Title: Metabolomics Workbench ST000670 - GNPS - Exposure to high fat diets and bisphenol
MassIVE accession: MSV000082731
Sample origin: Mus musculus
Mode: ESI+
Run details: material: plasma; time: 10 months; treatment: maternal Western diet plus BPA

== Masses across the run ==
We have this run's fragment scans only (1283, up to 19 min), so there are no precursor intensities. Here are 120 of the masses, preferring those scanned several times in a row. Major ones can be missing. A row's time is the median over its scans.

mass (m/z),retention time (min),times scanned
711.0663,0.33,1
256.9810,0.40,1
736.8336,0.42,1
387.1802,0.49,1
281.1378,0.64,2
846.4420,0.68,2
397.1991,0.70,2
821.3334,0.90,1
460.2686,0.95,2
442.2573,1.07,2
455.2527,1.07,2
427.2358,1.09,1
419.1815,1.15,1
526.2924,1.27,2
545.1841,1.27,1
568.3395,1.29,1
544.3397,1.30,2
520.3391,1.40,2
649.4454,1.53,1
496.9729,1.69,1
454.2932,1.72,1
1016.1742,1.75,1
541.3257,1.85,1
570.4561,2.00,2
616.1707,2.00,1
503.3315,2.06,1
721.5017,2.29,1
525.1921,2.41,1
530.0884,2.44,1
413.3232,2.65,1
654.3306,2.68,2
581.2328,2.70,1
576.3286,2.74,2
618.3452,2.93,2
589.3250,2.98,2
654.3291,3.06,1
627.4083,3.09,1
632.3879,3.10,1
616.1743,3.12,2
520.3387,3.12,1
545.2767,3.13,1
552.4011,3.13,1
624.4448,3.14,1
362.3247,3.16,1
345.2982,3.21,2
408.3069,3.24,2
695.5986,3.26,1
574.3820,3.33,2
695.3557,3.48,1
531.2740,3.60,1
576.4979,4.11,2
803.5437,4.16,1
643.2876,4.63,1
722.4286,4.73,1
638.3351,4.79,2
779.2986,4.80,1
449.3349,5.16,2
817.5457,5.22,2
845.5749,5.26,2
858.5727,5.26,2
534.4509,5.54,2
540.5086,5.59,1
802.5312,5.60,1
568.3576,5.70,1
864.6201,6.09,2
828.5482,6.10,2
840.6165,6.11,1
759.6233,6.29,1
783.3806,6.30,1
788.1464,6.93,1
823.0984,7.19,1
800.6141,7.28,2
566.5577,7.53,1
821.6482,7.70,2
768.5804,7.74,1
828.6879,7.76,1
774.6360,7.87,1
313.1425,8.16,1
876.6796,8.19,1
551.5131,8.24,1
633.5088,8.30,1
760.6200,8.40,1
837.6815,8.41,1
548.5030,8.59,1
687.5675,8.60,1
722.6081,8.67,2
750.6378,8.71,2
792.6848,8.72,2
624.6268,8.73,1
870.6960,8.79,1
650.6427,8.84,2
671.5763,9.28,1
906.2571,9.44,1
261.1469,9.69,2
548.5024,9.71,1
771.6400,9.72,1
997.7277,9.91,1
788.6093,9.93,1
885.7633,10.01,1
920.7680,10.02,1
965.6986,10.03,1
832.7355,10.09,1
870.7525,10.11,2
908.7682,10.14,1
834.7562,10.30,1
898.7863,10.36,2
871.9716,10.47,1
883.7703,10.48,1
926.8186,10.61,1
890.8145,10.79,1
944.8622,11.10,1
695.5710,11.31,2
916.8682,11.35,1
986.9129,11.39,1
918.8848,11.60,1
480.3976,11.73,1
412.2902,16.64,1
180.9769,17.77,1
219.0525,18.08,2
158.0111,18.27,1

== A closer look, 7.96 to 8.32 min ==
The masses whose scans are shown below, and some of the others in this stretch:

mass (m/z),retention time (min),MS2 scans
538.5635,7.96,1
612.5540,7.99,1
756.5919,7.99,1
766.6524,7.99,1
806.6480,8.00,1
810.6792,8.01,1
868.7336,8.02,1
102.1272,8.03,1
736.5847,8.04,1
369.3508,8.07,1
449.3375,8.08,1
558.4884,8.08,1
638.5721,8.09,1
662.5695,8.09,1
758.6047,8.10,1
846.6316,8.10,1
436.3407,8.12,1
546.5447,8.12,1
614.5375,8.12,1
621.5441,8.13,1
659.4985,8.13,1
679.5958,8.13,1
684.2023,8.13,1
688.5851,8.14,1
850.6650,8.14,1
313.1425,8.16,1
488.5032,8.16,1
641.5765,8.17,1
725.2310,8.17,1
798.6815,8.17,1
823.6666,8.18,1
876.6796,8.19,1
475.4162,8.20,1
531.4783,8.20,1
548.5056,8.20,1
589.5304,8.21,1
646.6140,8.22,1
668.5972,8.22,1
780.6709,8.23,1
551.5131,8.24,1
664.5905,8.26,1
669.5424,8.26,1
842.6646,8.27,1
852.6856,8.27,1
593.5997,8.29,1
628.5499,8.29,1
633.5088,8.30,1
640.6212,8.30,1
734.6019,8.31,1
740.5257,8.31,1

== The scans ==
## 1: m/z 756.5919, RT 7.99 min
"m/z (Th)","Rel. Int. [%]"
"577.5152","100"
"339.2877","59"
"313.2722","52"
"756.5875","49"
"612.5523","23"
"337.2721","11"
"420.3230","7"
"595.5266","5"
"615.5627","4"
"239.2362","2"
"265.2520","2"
Best ion formula, uncertain: C43H83NO7P+. Confidence 0.77. Class: Glycerophospholipids.
Annotated peaks:
- 313.2722 C19H37O3+
- 337.2721 C21H37O3+
- 339.2877 C21H39O3+
- 420.3230 C22H47NO4P+
- 577.5152 C37H69O4+
- 756.5875 C43H83NO7P+ precursor

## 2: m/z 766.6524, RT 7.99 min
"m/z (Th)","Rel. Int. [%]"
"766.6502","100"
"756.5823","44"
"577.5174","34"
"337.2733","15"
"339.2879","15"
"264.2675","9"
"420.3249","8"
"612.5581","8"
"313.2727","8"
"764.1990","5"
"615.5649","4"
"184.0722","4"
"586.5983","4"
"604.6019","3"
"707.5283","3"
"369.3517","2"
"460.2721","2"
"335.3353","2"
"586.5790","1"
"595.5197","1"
Best ion formula, uncertain: C46H88NO7+. Confidence 0.74.
Annotated peaks:
- 264.2675 C18H34N+
- 313.2727 C19H37O3+
- 337.2733 C21H37O3+
- 339.2879 C21H39O3+
- 369.3517 C27H45+
- 420.3249 C29H42NO+
- 577.5174 C37H69O4+
- 604.6019 C40H78NO2+
- 612.5581 C37H74NO5+
- 615.5649 C41H75O3+
- 766.6502 C46H88NO7+ precursor

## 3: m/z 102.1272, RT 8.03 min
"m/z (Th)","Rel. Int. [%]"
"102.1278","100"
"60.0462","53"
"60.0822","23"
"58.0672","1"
Best ion formula, uncertain: C6H16N+.

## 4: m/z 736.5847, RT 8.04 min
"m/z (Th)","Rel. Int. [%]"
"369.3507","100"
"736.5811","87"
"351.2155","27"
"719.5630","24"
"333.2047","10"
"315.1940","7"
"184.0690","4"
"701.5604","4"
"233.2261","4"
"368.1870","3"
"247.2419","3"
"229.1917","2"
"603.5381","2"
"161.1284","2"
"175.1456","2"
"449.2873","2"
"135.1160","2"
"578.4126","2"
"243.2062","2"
C47H78NO5+; most likely C47H74O5 as [M+NH4]+. No structure assigned. Confidence 0.91. Class: Steroids and steroid derivatives.
Annotated peaks:
- 315.1940 C20H27O3+
- 333.2047 C20H29O4+
- 351.2155 C20H31O5+
- 369.3507 C27H45+
- 719.5630 C47H75O5+ loss of NH3
- 736.5811 C47H78NO5+ precursor

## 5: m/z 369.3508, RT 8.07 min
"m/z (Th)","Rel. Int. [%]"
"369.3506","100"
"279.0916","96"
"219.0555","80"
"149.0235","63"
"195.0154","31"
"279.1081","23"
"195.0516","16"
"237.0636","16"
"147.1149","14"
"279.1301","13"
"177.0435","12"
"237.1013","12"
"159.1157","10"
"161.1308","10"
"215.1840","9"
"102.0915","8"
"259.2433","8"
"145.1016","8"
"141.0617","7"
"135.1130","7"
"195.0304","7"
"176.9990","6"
Best ion formula, uncertain: C27H45+. A better scan would help confirm this. Much of the strong signal is not assigned to this ion.

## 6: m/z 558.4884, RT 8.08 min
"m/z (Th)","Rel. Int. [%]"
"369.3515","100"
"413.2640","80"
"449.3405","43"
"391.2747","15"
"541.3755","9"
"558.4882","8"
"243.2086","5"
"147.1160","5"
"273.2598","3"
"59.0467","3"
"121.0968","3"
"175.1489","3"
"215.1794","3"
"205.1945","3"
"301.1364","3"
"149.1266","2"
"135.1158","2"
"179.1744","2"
Best ion formula, uncertain: C36H64NO3+. Much of the strong signal is not assigned to this ion.

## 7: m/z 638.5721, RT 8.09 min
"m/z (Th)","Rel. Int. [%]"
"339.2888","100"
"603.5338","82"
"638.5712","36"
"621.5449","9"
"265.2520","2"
[M+NH4]+ of DG 18:1_18:1, C39H72O5 (rule-based lipid annotation).
Annotated peaks:
- 339.2888 C21H39O3+
- 603.5338 C39H71O4+ loss of H2O + NH3
- 621.5449 C39H73O5+ loss of NH3
- 638.5712 C39H76NO5+ precursor

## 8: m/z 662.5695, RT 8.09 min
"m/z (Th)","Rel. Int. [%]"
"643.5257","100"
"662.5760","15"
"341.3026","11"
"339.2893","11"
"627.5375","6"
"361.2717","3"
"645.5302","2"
Ion formula C41H76NO5+; adduct and structure open. Much of the strong signal is not assigned to this ion.

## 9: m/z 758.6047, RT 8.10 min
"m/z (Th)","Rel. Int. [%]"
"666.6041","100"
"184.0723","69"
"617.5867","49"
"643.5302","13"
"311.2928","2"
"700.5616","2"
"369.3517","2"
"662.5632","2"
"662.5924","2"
Best ion formula, uncertain: C43H85NO7P+. Confidence 0.81. Class: Glycerophospholipids.
Annotated peaks:
- 184.0723 C5H15NO4P+
- 617.5867 C41H77O3+

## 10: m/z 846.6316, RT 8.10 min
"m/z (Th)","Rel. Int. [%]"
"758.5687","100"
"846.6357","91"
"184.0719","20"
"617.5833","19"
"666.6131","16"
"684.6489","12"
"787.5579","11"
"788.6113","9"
Probably PC O-40:4, C48H90NO7P, as [M+Na]+. A better scan would help confirm this. Confidence 0.73.
Annotated peaks:
- 787.5579 C45H81NaO7P+ loss of C3H9N
- 846.6357 C48H90NNaO7P+ precursor

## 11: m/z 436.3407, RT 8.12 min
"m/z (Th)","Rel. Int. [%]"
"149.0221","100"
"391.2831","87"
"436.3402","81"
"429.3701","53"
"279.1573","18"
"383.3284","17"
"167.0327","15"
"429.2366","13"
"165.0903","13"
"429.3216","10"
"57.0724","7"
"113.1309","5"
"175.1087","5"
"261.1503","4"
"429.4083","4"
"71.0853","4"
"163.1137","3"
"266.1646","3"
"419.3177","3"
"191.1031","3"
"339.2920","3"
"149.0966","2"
Best ion formula, uncertain: C26H46NO4+. Confidence 0.57.
Annotated peaks:
- 113.1309 C8H17+
- 149.0221 C8H5O3+
- 165.0903 C10H13O2+
- 167.0327 C8H7O4+
- 279.1573 C16H23O4+
- 391.2831 C24H39O4+ loss of C2H7N
- 436.3402 C26H46NO4+ precursor

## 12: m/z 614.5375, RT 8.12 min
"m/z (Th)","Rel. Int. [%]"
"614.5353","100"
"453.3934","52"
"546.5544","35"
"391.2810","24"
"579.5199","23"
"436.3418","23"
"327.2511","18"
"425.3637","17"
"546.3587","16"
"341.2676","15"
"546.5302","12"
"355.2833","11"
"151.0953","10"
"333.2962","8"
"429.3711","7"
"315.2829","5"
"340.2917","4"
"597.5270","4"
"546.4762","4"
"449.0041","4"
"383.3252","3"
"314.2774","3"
Best ion formula, uncertain: C36H72NO6+. Confidence 0.76. Class: Glycerolipids.
Annotated peaks:
- 151.0953 C6H15O4+
- 327.2511 C19H35O4+
- 341.2676 C20H37O4+
- 355.2833 C21H39O4+
- 425.3637 C26H49O4+
- 453.3934 C28H53O4+
- 614.5353 C36H72NO6+ precursor

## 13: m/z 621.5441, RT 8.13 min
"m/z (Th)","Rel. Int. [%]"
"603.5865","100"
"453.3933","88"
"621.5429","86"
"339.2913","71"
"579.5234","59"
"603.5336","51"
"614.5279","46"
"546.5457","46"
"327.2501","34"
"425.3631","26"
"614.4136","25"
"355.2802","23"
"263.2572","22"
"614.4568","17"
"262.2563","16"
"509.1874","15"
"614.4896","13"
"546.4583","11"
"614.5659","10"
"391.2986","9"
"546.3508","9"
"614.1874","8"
Elutes with scan 7, and the two masses fit one molecule, C39H72O5, as [M+NH4]+ there and [M+H]+ here. So this ion is probably C39H73O5+.

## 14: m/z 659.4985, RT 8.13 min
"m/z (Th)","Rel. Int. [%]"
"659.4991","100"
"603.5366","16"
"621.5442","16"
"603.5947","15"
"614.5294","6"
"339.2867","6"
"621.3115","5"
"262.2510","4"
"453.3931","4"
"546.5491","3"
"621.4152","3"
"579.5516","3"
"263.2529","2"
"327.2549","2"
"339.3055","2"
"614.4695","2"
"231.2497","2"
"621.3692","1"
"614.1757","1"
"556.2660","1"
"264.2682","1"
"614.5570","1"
Appears at about the same time as scan 7, and the two masses fit one molecule, C39H72O5, as [M+NH4]+ there and [M+K]+ here. The ion is then C39H72KO5+.

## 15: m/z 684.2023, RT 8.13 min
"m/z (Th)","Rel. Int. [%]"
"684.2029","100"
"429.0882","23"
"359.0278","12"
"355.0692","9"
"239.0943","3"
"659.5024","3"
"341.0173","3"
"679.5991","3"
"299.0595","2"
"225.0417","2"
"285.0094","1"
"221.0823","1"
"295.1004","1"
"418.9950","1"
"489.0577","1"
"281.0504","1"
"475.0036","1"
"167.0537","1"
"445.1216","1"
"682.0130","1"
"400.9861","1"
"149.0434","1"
Reads as siloxane background ion. Confidence 0.95.

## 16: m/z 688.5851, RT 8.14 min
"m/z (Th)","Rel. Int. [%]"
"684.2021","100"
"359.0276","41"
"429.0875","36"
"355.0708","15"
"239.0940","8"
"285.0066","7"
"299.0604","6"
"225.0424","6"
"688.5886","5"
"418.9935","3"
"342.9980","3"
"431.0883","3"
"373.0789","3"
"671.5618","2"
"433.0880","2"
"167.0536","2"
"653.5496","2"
Reads as siloxane background ion. Confidence 0.95.

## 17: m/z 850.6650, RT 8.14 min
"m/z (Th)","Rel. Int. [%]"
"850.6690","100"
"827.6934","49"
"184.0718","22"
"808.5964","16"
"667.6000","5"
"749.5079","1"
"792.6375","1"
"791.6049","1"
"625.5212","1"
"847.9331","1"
Best ion formula, uncertain: C50H93NO7P+.

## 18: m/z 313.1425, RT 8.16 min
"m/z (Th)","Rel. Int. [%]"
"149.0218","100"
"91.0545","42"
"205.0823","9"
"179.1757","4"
[M+H]+ of C19H20O4; probably Benzyl butyl phthalate, CCCCOC(=O)c1ccccc1C(=O)OCc1ccccc1 or a near isomer. Confidence 0.81. Class: Benzene and substituted derivatives.
Annotated peaks:
- 91.0545 C7H7+
- 149.0218 C8H5O3+
Possible structures for C19H20O4 [M+H]+ (probability):
- Benzyl butyl phthalate, CCCCOC(=O)c1ccccc1C(=O)OCc1ccccc1: 0.45
- other: 0.55

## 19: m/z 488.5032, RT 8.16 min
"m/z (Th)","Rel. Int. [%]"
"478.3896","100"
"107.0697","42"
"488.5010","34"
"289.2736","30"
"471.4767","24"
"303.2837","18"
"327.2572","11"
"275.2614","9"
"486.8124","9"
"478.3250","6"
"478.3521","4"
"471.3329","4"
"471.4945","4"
Ion formula C30H66NO3+; adduct and structure open. A better scan would help confirm this.

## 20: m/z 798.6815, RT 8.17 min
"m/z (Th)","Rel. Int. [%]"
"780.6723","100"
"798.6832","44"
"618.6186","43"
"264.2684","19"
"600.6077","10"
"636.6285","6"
Ion formula C47H92NO8+; adduct and structure open. Confidence 1.00. Class: Sphingolipids.
Annotated peaks:
- 264.2684 C18H34N+
- 600.6077 C41H78NO+
- 618.6186 C41H80NO2+
- 636.6285 C41H82NO3+
- 780.6723 C47H90NO7+ loss of H2O
- 798.6832 C47H92NO8+ precursor

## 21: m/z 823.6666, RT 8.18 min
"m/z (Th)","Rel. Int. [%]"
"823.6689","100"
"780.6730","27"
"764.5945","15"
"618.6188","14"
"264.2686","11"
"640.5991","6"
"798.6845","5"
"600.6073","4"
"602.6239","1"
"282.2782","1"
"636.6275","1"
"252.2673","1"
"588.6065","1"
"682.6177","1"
Ion formula C46H93N2NaO6P+; adduct and structure open. A better scan would help confirm this. Confidence 0.92.
Annotated peaks:
- 264.2686 C18H34N+
- 602.6239 C41H80NO+
- 618.6188 C41H80NO2+
- 764.5945 C43H84NNaO6P+ loss of C3H9N
- 823.6689 C46H93N2NaO6P+ precursor

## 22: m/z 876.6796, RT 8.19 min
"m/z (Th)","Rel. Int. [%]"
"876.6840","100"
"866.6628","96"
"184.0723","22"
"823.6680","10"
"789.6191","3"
Best ion formula, uncertain: C52H95NO7P+. A better scan would help confirm this.

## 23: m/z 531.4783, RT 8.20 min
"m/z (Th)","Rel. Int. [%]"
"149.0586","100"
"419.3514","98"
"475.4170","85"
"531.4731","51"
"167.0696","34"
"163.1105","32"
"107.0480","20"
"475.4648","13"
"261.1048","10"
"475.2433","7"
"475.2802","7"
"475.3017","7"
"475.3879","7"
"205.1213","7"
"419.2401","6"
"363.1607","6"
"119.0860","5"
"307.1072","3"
[M+H]+ of C35H62O3; probably Irganox 1076, CCCCCCCCCCCCCCCCCCOC(=O)CCc1cc(C(C)(C)C)c(O)c(C(C)(C)C)c1 or a near isomer. Confidence 0.76. Class: Fatty Acyls.
Annotated peaks:
- 107.0480 C7H7O+
- 119.0860 C9H11+
- 149.0586 C9H9O2+
- 163.1105 C11H15O+
- 167.0696 C9H11O3+
- 205.1213 C13H17O2+
- 419.3514 C27H47O3+
- 531.4731 C35H63O3+ precursor

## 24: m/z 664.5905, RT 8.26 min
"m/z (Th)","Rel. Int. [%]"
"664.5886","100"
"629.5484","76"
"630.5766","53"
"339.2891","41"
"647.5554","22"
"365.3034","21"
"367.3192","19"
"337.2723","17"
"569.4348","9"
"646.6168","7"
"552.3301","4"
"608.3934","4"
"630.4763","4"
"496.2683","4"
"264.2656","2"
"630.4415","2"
Ion formula C41H78NO5+; adduct and structure open. Confidence 1.00. Class: Glycerolipids.
Annotated peaks:
- 337.2723 C21H37O3+
- 339.2891 C21H39O3+
- 365.3034 C23H41O3+
- 367.3192 C23H43O3+
- 629.5484 C41H73O4+ loss of H2O + NH3
- 647.5554 C41H75O5+ loss of NH3
- 664.5886 C41H78NO5+ precursor

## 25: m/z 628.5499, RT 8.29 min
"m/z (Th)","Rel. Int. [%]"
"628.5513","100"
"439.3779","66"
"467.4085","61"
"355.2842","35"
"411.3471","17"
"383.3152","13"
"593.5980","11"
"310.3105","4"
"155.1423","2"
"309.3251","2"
[M+NH4]+ of TG 34:0, C37H70O6 (rule-based lipid annotation).
Annotated peaks:
- 310.3105 C20H40NO+
- 355.2842 C21H39O4+
- 383.3152 C23H43O4+
- 411.3471 C25H47O4+
- 439.3779 C27H51O4+
- 467.4085 C29H55O4+
- 628.5513 C37H74NO6+ precursor

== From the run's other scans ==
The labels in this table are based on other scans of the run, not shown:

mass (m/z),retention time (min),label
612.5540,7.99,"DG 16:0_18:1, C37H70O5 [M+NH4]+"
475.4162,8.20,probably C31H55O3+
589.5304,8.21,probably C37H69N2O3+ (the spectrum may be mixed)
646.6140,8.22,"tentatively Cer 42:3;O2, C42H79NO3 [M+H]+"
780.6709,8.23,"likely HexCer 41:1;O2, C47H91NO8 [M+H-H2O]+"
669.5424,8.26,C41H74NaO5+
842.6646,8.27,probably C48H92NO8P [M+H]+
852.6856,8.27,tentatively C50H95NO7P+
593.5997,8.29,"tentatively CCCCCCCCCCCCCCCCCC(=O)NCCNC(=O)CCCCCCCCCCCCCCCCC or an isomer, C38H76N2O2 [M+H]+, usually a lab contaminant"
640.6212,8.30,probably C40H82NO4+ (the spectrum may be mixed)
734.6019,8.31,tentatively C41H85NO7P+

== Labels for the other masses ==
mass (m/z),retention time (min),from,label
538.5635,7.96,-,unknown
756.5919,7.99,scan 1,tentatively C43H83NO7P+
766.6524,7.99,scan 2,tentatively C46H88NO7+
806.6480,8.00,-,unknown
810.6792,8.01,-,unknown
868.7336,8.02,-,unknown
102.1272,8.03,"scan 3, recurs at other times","tentatively C6H16N+ (perhaps background, or a peak's tail)"
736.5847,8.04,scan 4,probably C47H74O5 [M+NH4]+
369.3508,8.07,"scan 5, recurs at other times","tentatively C27H45+ (the spectrum may be mixed) (perhaps background, or a peak's tail)"
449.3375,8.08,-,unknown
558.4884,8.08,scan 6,tentatively C36H64NO3+ (the spectrum may be mixed)
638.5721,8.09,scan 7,"DG 18:1_18:1, C39H72O5 [M+NH4]+"
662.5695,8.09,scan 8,probably C41H76NO5+ (the spectrum may be mixed)
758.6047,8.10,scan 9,tentatively C43H85NO7P+
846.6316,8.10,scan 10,"likely PC O-40:4, C48H90NO7P [M+Na]+"
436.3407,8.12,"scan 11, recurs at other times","tentatively C26H46NO4+ (perhaps background, or a peak's tail)"
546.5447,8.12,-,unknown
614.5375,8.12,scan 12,tentatively C36H72NO6+
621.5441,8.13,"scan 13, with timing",probably [M+H]+ of the molecule that gives 638.5721 (DG 18:1_18:1)
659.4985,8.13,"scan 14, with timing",probably [M+K]+ of the molecule that gives 638.5721 (DG 18:1_18:1)
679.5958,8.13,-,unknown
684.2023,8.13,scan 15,probably a siloxane background ion
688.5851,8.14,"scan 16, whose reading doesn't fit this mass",unknown
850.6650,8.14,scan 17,tentatively C50H93NO7P+
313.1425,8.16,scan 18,"likely Benzyl butyl phthalate or an isomer, C19H20O4 [M+H]+, usually a lab contaminant"
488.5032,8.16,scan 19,probably C30H66NO3+
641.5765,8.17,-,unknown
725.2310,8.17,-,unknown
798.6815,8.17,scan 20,C47H92NO8+
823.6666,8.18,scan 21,probably C46H93N2NaO6P+
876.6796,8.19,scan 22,tentatively C52H95NO7P+
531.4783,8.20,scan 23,"likely Irganox 1076 or an isomer, C35H62O3 [M+H]+, usually a lab contaminant"
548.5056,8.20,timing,"probably [M+NH4]+ of the molecule that gives 531.4783 (likely Irganox 1076 or an isomer), usually a lab contaminant"
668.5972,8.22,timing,probably [M+Na]+ of the molecule that gives 646.6140 (tentatively Cer 42:3;O2)
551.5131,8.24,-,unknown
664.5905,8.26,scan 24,C41H78NO5+
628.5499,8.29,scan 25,"TG 34:0, C37H70O6 [M+NH4]+"
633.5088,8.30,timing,probably [M+Na]+ of the molecule that gives 628.5499 (TG 34:0)
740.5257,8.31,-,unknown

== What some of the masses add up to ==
- At 8.09 min, 3 masses probably come from one molecule, DG 18:1_18:1 (C39H72O5): 638.5721 [M+NH4]+, 621.5441 [M+H]+ and 659.4985 [M+K]+.
- At 8.20 min, 2 masses probably come from one molecule, likely Irganox 1076 or an isomer (C35H62O3), usually a lab contaminant: 531.4783 [M+H]+ and 548.5056 [M+NH4]+.
- At 8.22 min, 2 masses probably come from one molecule, tentatively Cer 42:3;O2 (C42H79NO3): 646.6140 [M+H]+ and 668.5972 [M+Na]+.
- At 8.29 min, 2 masses probably come from one molecule, TG 34:0 (C37H70O6): 628.5499 [M+NH4]+ and 633.5088 [M+Na]+.